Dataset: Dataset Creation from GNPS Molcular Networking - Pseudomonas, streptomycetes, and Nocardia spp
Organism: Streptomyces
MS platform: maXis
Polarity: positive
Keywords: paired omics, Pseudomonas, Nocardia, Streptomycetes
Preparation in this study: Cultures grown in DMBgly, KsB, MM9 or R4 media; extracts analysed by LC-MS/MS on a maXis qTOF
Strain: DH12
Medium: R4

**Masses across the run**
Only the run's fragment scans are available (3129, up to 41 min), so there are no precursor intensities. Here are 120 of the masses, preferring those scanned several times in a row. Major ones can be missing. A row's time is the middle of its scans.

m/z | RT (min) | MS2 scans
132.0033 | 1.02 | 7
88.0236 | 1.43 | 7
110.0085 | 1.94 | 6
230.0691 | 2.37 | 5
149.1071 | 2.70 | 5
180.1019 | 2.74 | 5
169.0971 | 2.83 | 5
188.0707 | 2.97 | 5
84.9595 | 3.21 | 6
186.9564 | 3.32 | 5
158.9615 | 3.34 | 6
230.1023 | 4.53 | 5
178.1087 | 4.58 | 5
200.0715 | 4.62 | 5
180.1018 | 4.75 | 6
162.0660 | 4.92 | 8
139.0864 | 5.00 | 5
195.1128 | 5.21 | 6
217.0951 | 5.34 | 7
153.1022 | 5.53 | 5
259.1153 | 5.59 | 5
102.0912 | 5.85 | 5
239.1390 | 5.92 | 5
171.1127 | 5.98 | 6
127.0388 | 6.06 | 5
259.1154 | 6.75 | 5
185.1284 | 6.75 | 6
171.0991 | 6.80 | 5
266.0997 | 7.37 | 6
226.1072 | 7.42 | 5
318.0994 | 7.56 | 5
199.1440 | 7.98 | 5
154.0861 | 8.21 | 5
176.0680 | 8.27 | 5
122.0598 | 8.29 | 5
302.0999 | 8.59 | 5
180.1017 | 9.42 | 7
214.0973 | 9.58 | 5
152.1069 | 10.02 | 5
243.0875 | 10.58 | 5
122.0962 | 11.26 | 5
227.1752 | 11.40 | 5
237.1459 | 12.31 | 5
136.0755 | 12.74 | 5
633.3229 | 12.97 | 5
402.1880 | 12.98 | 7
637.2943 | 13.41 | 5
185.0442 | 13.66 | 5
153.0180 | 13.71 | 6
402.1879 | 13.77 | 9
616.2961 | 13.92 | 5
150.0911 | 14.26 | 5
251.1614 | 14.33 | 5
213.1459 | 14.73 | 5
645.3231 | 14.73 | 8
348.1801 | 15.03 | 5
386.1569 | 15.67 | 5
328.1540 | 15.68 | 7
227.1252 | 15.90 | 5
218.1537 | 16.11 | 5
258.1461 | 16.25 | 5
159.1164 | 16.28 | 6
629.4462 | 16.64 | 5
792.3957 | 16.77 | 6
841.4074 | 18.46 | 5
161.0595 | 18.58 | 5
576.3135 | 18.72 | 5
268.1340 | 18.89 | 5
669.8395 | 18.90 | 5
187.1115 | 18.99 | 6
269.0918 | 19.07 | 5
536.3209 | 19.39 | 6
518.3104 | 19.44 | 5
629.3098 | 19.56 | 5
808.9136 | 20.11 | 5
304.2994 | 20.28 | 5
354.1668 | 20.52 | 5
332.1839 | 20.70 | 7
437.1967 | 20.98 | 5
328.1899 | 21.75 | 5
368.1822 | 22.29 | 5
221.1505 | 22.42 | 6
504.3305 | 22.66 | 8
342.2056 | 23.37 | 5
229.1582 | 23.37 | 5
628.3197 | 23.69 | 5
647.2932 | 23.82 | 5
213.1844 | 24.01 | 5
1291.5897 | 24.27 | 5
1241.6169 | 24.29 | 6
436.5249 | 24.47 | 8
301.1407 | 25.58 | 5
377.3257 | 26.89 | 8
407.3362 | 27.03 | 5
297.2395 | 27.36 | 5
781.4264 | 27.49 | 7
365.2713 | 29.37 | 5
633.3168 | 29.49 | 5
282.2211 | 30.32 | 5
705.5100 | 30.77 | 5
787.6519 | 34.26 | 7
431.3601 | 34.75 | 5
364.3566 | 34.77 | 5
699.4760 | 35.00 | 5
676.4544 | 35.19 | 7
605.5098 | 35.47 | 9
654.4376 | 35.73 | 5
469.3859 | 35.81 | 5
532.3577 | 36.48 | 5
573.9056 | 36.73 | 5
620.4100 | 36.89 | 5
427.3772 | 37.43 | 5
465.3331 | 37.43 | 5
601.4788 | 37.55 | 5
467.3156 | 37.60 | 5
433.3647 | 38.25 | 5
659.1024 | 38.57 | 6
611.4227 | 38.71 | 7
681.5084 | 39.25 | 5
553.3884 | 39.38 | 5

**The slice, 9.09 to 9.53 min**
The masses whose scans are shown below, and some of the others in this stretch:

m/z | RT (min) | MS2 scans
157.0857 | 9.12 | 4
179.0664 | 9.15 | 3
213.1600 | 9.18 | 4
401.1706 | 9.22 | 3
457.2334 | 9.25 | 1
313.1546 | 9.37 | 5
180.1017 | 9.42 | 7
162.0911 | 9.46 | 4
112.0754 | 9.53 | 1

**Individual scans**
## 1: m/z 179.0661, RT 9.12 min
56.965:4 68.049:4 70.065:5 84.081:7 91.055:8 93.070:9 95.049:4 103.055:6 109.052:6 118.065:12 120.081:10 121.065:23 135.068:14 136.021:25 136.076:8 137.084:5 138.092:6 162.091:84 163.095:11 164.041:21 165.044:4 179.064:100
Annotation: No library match. No confident formula. Small ions: 103.055 C8H7+, 93.070 C7H9+.

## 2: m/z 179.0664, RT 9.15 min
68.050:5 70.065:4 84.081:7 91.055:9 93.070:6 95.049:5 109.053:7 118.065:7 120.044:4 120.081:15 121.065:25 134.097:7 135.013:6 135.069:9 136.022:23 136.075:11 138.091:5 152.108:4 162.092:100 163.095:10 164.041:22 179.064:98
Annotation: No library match. No confident formula. Small ions: 120.081 C8H10N+, 93.070 C7H9+.

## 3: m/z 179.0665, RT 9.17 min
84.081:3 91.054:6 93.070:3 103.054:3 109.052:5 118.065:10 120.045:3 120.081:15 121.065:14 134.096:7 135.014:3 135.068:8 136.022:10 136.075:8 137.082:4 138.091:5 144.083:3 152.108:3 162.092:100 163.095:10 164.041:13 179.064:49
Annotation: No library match. No confident formula.

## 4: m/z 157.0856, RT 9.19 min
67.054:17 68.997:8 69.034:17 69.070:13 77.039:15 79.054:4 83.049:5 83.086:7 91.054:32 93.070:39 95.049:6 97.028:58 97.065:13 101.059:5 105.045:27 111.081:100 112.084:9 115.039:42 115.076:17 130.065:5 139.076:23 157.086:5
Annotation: Composition C8H13O3+; not identified further.
Annotated peaks:
- 157.086 C8H13O3+ precursor
- 139.076 C8H11O2+ (loss of H2O)
- 115.076 C6H11O2+ (loss of C2H2O)
- 115.039 C5H7O3+ (loss of C3H6)
- 111.081 C7H11O+ (loss of CH2O2)
- 101.059 C5H9O2+ (loss of C3H4O)
- 97.065 C6H9O+ (loss of C2H4O2)
- 97.028 C5H5O2+ (loss of C3H8O)
- 95.049 C6H7O+ (loss of C2H6O2)
- 93.070 C7H9+ (loss of CH2O2 + H2O)
- 91.054 C7H7+
- 83.086 C6H11+ (loss of C2H2O3)
- 83.049 C5H7O+ (loss of C3H6O2)
- 79.054 C6H7+ (loss of C2H6O3)
- 77.039 C6H5+
- 69.070 C5H9+ (loss of C3H4O3)
- 69.034 C4H5O+ (loss of C4H8O2)
- 68.997 C3HO2+ (loss of C5H12O)
- 67.054 C5H7+ (loss of C3H6O3)

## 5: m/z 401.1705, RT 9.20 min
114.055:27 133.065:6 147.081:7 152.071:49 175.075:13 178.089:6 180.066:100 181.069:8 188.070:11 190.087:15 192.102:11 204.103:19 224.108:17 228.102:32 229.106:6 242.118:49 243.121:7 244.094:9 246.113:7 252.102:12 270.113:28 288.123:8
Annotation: C21H25N2O6+; most likely C21H24N2O6 as [M+H]+. No structure assigned.
Annotated peaks:
- 288.123 C16H18NO4+
- 270.113 C16H16NO3+
- 252.102 C16H14NO2+
- 246.113 C14H16NO3+
- 242.118 C15H16NO2+
- 228.102 C14H14NO2+
- 224.108 C15H14NO+
- 204.103 C12H14NO2+
- 192.102 C11H14NO2+
- 190.087 C11H12NO2+
- 188.070 C11H10NO2+
- 180.066 C9H10NO3+
- 175.075 C11H11O2+
- 152.071 C8H10NO2+
- 147.081 C10H11O+
- 133.065 C9H9O+
- 114.055 C5H8NO2+

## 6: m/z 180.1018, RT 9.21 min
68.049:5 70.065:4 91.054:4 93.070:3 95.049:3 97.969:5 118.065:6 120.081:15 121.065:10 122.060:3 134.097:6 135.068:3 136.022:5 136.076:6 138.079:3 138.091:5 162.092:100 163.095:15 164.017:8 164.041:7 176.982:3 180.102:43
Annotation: C10H14NO2+; most likely C10H13NO2 as [M+H]+. No structure assigned.
Annotated peaks:
- 180.102 C10H14NO2+ precursor
- 162.092 C10H12NO+ (loss of H2O)
- 138.091 C8H12NO+ (loss of C2H2O)
- 136.076 C8H10NO+ (loss of C2H4O)
- 134.097 C9H12N+ (loss of CH2O2)
- 121.065 C8H9O+ (loss of C2H5NO)
- 120.081 C8H10N+ (loss of C2H4O2)
- 118.065 C8H8N+ (loss of C2H6O2)
- 91.054 C7H7+ (loss of C3H7NO2)
- 70.065 C4H8N+
- 68.049 C4H6N+

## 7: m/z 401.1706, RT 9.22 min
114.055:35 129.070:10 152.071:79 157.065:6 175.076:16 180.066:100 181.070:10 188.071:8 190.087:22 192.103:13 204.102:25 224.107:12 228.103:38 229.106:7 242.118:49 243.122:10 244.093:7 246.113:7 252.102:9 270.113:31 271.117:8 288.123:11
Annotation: C21H25N2O6+; most likely C21H24N2O6 as [M+H]+. No structure assigned.
Annotated peaks:
- 288.123 C16H18NO4+
- 270.113 C16H16NO3+
- 252.102 C16H14NO2+
- 246.113 C14H16NO3+
- 242.118 C15H16NO2+
- 228.103 C14H14NO2+
- 224.107 C15H14NO+
- 204.102 C12H14NO2+
- 192.103 C11H14NO2+
- 190.087 C11H12NO2+
- 188.071 C11H10NO2+
- 180.066 C9H10NO3+
- 175.076 C11H11O2+
- 157.065 C11H9O+
- 152.071 C8H10NO2+
- 129.070 C10H9+
- 114.055 C5H8NO2+

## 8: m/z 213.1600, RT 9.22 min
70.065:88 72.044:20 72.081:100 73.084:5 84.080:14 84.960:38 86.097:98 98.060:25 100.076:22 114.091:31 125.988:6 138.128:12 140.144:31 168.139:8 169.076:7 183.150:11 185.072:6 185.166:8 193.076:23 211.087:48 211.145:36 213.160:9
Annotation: C11H21N2O2+; most likely C11H20N2O2 as [M+H]+. No structure assigned. Likely class: Carboxylic acids and derivatives.
Annotated peaks:
- 213.160 C11H21N2O2+ precursor
- 185.166 C10H21N2O+ (loss of CO)
- 183.150 C10H19N2O+ (loss of CH2O)
- 168.139 C10H18NO+ (loss of CH3NO)
- 140.144 C9H18N+ (loss of C2H3NO2)
- 138.128 C9H16N+ (loss of C2H5NO2)
- 114.091 C6H12NO+ (loss of C5H9NO)
- 100.076 C5H10NO+
- 98.060 C5H8NO+
- 86.097 C5H12N+
- 84.080 C5H10N+
- 72.081 C4H10N+
- 72.044 C3H6NO+
- 70.065 C4H8N+

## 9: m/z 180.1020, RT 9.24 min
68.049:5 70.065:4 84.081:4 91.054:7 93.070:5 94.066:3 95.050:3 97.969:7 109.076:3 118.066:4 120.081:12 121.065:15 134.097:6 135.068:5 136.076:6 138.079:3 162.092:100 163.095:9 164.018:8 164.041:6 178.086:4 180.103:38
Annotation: C10H14NO2+; most likely C10H13NO2 as [M+H]+. No structure assigned.
Annotated peaks:
- 180.103 C10H14NO2+ precursor
- 162.092 C10H12NO+ (loss of H2O)
- 136.076 C8H10NO+ (loss of C2H4O)
- 134.097 C9H12N+ (loss of CH2O2)
- 121.065 C8H9O+ (loss of C2H5NO)
- 120.081 C8H10N+ (loss of C2H4O2)
- 93.070 C7H9+ (loss of C3H5NO2)
- 91.054 C7H7+ (loss of C3H7NO2)
- 68.049 C4H6N+

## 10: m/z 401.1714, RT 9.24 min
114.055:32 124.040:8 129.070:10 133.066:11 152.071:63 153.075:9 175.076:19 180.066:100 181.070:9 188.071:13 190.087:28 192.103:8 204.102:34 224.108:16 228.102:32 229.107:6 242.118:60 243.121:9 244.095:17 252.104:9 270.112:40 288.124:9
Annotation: C21H25N2O6+; most likely C21H24N2O6 as [M+H]+. No structure assigned.
Annotated peaks:
- 288.124 C16H18NO4+
- 270.112 C16H16NO3+
- 244.095 C11H16O6+•
- 242.118 C15H16NO2+
- 228.102 C14H14NO2+
- 224.108 C15H14NO+
- 204.102 C12H14NO2+
- 192.103 C11H14NO2+
- 190.087 C11H12NO2+
- 188.071 C11H10NO2+
- 180.066 C9H10NO3+
- 175.076 C11H11O2+
- 152.071 C8H10NO2+
- 133.066 C9H9O+
- 129.070 C10H9+
- 124.040 C6H6NO2+
- 114.055 C5H8NO2+

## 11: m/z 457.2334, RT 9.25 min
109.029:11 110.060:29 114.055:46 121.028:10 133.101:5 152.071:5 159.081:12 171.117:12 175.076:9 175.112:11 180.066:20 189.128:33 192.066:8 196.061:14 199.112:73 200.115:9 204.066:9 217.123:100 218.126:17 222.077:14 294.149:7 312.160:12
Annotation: Ion formula probably C25H33N2O6+.
Annotated peaks:
- 312.160 C19H22NO3+
- 294.149 C19H20NO2+
- 222.077 C11H12NO4+
- 217.123 C14H17O2+
- 204.066 C11H10NO3+
- 199.112 C14H15O+
- 196.061 C9H10NO4+
- 192.066 C10H10NO3+
- 189.128 C13H17O+
- 180.066 C9H10NO3+
- 175.112 C12H15O+
- 175.076 C11H11O2+
- 171.117 C13H15+
- 159.081 C11H11O+
- 152.071 C8H10NO2+
- 133.101 C10H13+
- 121.028 C7H5O2+
- 114.055 C5H8NO2+
- 110.060 C6H8NO+
- 109.029 C6H5O2+

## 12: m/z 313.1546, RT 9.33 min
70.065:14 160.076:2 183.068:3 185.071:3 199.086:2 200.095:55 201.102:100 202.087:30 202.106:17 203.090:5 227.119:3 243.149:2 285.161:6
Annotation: C18H21N2O3+; most likely C18H20N2O3 as [M+H]+. No structure assigned.
Annotated peaks:
- 285.161 C17H21N2O2+ (loss of CO)
- 202.087 C12H12NO2+
- 201.102 C12H13N2O+
- 200.095 C12H12N2O+•
- 70.065 C4H8N+

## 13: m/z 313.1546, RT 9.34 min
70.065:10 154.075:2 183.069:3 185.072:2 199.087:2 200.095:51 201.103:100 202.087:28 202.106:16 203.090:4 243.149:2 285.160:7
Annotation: C18H21N2O3+; most likely C18H20N2O3 as [M+H]+. No structure assigned.
Annotated peaks:
- 285.160 C17H21N2O2+ (loss of CO)
- 202.087 C12H12NO2+
- 201.103 C12H13N2O+
- 200.095 C12H12N2O+•
- 70.065 C4H8N+

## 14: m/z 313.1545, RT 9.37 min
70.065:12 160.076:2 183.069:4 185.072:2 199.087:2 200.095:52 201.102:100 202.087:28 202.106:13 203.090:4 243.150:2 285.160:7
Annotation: C18H21N2O3+; most likely C18H20N2O3 as [M+H]+. No structure assigned.
Annotated peaks:
- 285.160 C17H21N2O2+ (loss of CO)
- 202.087 C12H12NO2+
- 201.102 C12H13N2O+
- 200.095 C12H12N2O+•
- 70.065 C4H8N+

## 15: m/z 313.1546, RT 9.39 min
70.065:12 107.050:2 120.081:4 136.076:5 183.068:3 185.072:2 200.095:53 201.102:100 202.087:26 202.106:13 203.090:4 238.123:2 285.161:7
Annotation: C18H21N2O3+; most likely C18H20N2O3 as [M+H]+. No structure assigned.
Annotated peaks:
- 285.161 C17H21N2O2+ (loss of CO)
- 202.087 C12H12NO2+
- 201.102 C12H13N2O+
- 200.095 C12H12N2O+•
- 136.076 C8H10NO+
- 120.081 C8H10N+
- 70.065 C4H8N+

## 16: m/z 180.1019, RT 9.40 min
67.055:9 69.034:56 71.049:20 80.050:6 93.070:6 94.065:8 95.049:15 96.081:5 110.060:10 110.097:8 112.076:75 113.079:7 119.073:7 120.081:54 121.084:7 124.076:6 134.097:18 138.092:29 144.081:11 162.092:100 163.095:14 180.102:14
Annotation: C10H14NO2+; most likely C10H13NO2 as [M+H]+. No structure assigned.
Annotated peaks:
- 180.102 C10H14NO2+ precursor
- 162.092 C10H12NO+ (loss of H2O)
- 144.081 C10H10N+ (loss of 2 H2O)
- 138.092 C8H12NO+ (loss of C2H2O)
- 134.097 C9H12N+ (loss of CH2O2)
- 124.076 C7H10NO+ (loss of C3H4O)
- 120.081 C8H10N+ (loss of C2H4O2)
- 112.076 C6H10NO+ (loss of C4H4O)
- 110.097 C7H12N+ (loss of C3H2O2)
- 110.060 C6H8NO+ (loss of C4H6O)
- 96.081 C6H10N+ (loss of C4H4O2)
- 95.049 C6H7O+ (loss of C4H7NO)
- 94.065 C6H8N+ (loss of C4H6O2)
- 93.070 C7H9+ (loss of C3H5NO2)
- 80.050 C5H6N+
- 71.049 C4H7O+
- 69.034 C4H5O+
- 67.055 C5H7+

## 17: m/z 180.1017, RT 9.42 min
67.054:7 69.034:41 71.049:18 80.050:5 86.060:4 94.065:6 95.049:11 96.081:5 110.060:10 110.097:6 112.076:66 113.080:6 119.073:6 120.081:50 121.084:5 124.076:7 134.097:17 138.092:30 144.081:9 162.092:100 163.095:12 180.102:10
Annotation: C10H14NO2+; most likely C10H13NO2 as [M+H]+. No structure assigned.
Annotated peaks:
- 180.102 C10H14NO2+ precursor
- 162.092 C10H12NO+ (loss of H2O)
- 144.081 C10H10N+ (loss of 2 H2O)
- 138.092 C8H12NO+ (loss of C2H2O)
- 134.097 C9H12N+ (loss of CH2O2)
- 124.076 C7H10NO+ (loss of C3H4O)
- 120.081 C8H10N+ (loss of C2H4O2)
- 112.076 C6H10NO+ (loss of C4H4O)
- 110.097 C7H12N+ (loss of C3H2O2)
- 110.060 C6H8NO+ (loss of C4H6O)
- 96.081 C6H10N+ (loss of C4H4O2)
- 95.049 C6H7O+ (loss of C4H7NO)
- 94.065 C6H8N+ (loss of C4H6O2)
- 86.060 C4H8NO+ (loss of C6H6O)
- 80.050 C5H6N+
- 71.049 C4H7O+
- 69.034 C4H5O+
- 67.054 C5H7+

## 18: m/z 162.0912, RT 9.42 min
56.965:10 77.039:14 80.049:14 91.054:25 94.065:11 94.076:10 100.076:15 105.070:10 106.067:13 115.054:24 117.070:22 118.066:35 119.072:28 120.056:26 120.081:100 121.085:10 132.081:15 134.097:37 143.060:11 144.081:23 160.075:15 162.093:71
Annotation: This mass peaks at the same time as that of scan 6, and the two masses fit one molecule, C10H13NO2, as [M+H]+ there and [M+H-H2O]+ here. That would make the ion C10H12NO+.
Annotated peaks:
- 162.093 C10H12NO+ precursor
- 144.081 C10H10N+ (loss of H2O)
- 134.097 C9H12N+ (loss of CO)
- 132.081 C9H10N+ (loss of CH2O)
- 120.081 C8H10N+ (loss of C2H2O)
- 119.072 C8H9N+•
- 118.066 C8H8N+ (loss of C2H4O)
- 117.070 C9H9+ (loss of CH3NO)
- 115.054 C9H7+ (loss of CH5NO)
- 105.070 C8H9+ (loss of C2H3NO)
- 94.065 C6H8N+ (loss of C4H4O)
- 91.054 C7H7+ (loss of C3H5NO)
- 80.049 C5H6N+ (loss of C5H6O)
- 77.039 C6H5+ (loss of C4H7NO)

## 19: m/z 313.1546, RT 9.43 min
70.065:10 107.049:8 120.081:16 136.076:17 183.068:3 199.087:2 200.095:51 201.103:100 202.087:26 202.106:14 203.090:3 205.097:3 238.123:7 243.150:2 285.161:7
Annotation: C18H21N2O3+; most likely C18H20N2O3 as [M+H]+. No structure assigned.
Annotated peaks:
- 285.161 C17H21N2O2+ (loss of CO)
- 238.123 C16H16NO+ (loss of C2H5NO2)
- 202.087 C12H12NO2+
- 201.103 C12H13N2O+
- 200.095 C12H12N2O+•
- 136.076 C8H10NO+
- 120.081 C8H10N+
- 107.049 C7H7O+
- 70.065 C4H8N+

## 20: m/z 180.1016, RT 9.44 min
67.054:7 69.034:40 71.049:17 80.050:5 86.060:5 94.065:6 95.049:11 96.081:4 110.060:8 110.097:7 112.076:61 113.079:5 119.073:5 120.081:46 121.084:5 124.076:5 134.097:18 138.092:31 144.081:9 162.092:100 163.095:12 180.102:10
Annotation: C10H14NO2+; most likely C10H13NO2 as [M+H]+. No structure assigned.
Annotated peaks:
- 180.102 C10H14NO2+ precursor
- 162.092 C10H12NO+ (loss of H2O)
- 144.081 C10H10N+ (loss of 2 H2O)
- 138.092 C8H12NO+ (loss of C2H2O)
- 134.097 C9H12N+ (loss of CH2O2)
- 124.076 C7H10NO+ (loss of C3H4O)
- 120.081 C8H10N+ (loss of C2H4O2)
- 112.076 C6H10NO+ (loss of C4H4O)
- 110.097 C7H12N+ (loss of C3H2O2)
- 110.060 C6H8NO+ (loss of C4H6O)
- 96.081 C6H10N+ (loss of C4H4O2)
- 95.049 C6H7O+ (loss of C4H7NO)
- 94.065 C6H8N+ (loss of C4H6O2)
- 86.060 C4H8NO+ (loss of C6H6O)
- 80.050 C5H6N+
- 71.049 C4H7O+
- 69.034 C4H5O+
- 67.054 C5H7+

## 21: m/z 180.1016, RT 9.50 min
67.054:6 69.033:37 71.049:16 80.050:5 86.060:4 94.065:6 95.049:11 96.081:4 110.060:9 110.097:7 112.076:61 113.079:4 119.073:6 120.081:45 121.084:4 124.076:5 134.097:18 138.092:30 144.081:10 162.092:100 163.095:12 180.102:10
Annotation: C10H14NO2+; most likely C10H13NO2 as [M+H]+. No structure assigned.
Annotated peaks:
- 180.102 C10H14NO2+ precursor
- 162.092 C10H12NO+ (loss of H2O)
- 144.081 C10H10N+ (loss of 2 H2O)
- 138.092 C8H12NO+ (loss of C2H2O)
- 134.097 C9H12N+ (loss of CH2O2)
- 124.076 C7H10NO+ (loss of C3H4O)
- 120.081 C8H10N+ (loss of C2H4O2)
- 112.076 C6H10NO+ (loss of C4H4O)
- 110.097 C7H12N+ (loss of C3H2O2)
- 110.060 C6H8NO+ (loss of C4H6O)
- 96.081 C6H10N+ (loss of C4H4O2)
- 95.049 C6H7O+ (loss of C4H7NO)
- 94.065 C6H8N+ (loss of C4H6O2)
- 86.060 C4H8NO+ (loss of C6H6O)
- 80.050 C5H6N+
- 71.049 C4H7O+
- 69.033 C4H5O+
- 67.054 C5H7+

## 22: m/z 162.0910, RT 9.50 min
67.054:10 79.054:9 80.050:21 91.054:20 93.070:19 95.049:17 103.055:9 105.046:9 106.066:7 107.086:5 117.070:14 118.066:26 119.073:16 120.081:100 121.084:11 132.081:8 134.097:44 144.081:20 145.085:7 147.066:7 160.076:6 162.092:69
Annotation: This mass peaks at the same time as that of scan 6, and the two masses fit one molecule, C10H13NO2, as [M+H]+ there and [M+H-H2O]+ here. That would make the ion C10H12NO+.
Annotated peaks:
- 162.092 C10H12NO+ precursor
- 144.081 C10H10N+ (loss of H2O)
- 134.097 C9H12N+ (loss of CO)
- 132.081 C9H10N+ (loss of CH2O)
- 120.081 C8H10N+ (loss of C2H2O)
- 119.073 C8H9N+•
- 118.066 C8H8N+ (loss of C2H4O)
- 117.070 C9H9+ (loss of CH3NO)
- 107.086 C8H11+ (loss of C2HNO)
- 106.066 C7H8N+ (loss of C3H4O)
- 103.055 C8H7+ (loss of C2H5NO)
- 95.049 C6H7O+ (loss of C4H5N)
- 93.070 C7H9+ (loss of C3H3NO)
- 91.054 C7H7+ (loss of C3H5NO)
- 80.050 C5H6N+ (loss of C5H6O)
- 79.054 C6H7+ (loss of C4H5NO)
- 67.054 C5H7+ (loss of C5H5NO)

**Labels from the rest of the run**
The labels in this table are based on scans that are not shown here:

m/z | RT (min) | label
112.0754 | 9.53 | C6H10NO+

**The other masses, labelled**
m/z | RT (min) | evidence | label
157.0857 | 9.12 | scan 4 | C8H13O3+
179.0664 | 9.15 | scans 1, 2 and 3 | unknown
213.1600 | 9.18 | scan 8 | probably C11H20N2O2 [M+H]+
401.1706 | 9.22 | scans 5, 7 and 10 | probably C21H24N2O6 [M+H]+
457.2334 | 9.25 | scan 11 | tentatively C25H33N2O6+
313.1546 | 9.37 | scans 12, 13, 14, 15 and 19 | probably C18H20N2O3 [M+H]+
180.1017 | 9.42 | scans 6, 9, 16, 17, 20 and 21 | probably C10H13NO2 [M+H]+
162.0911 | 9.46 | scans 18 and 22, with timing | probably [M+H-H2O]+ of the molecule that gives 180.1017 (C10H13NO2)

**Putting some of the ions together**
- At 9.42 min, 2 masses probably come from one molecule, C10H13NO2: 180.1017 [M+H]+ and 162.0911 [M+H-H2O]+.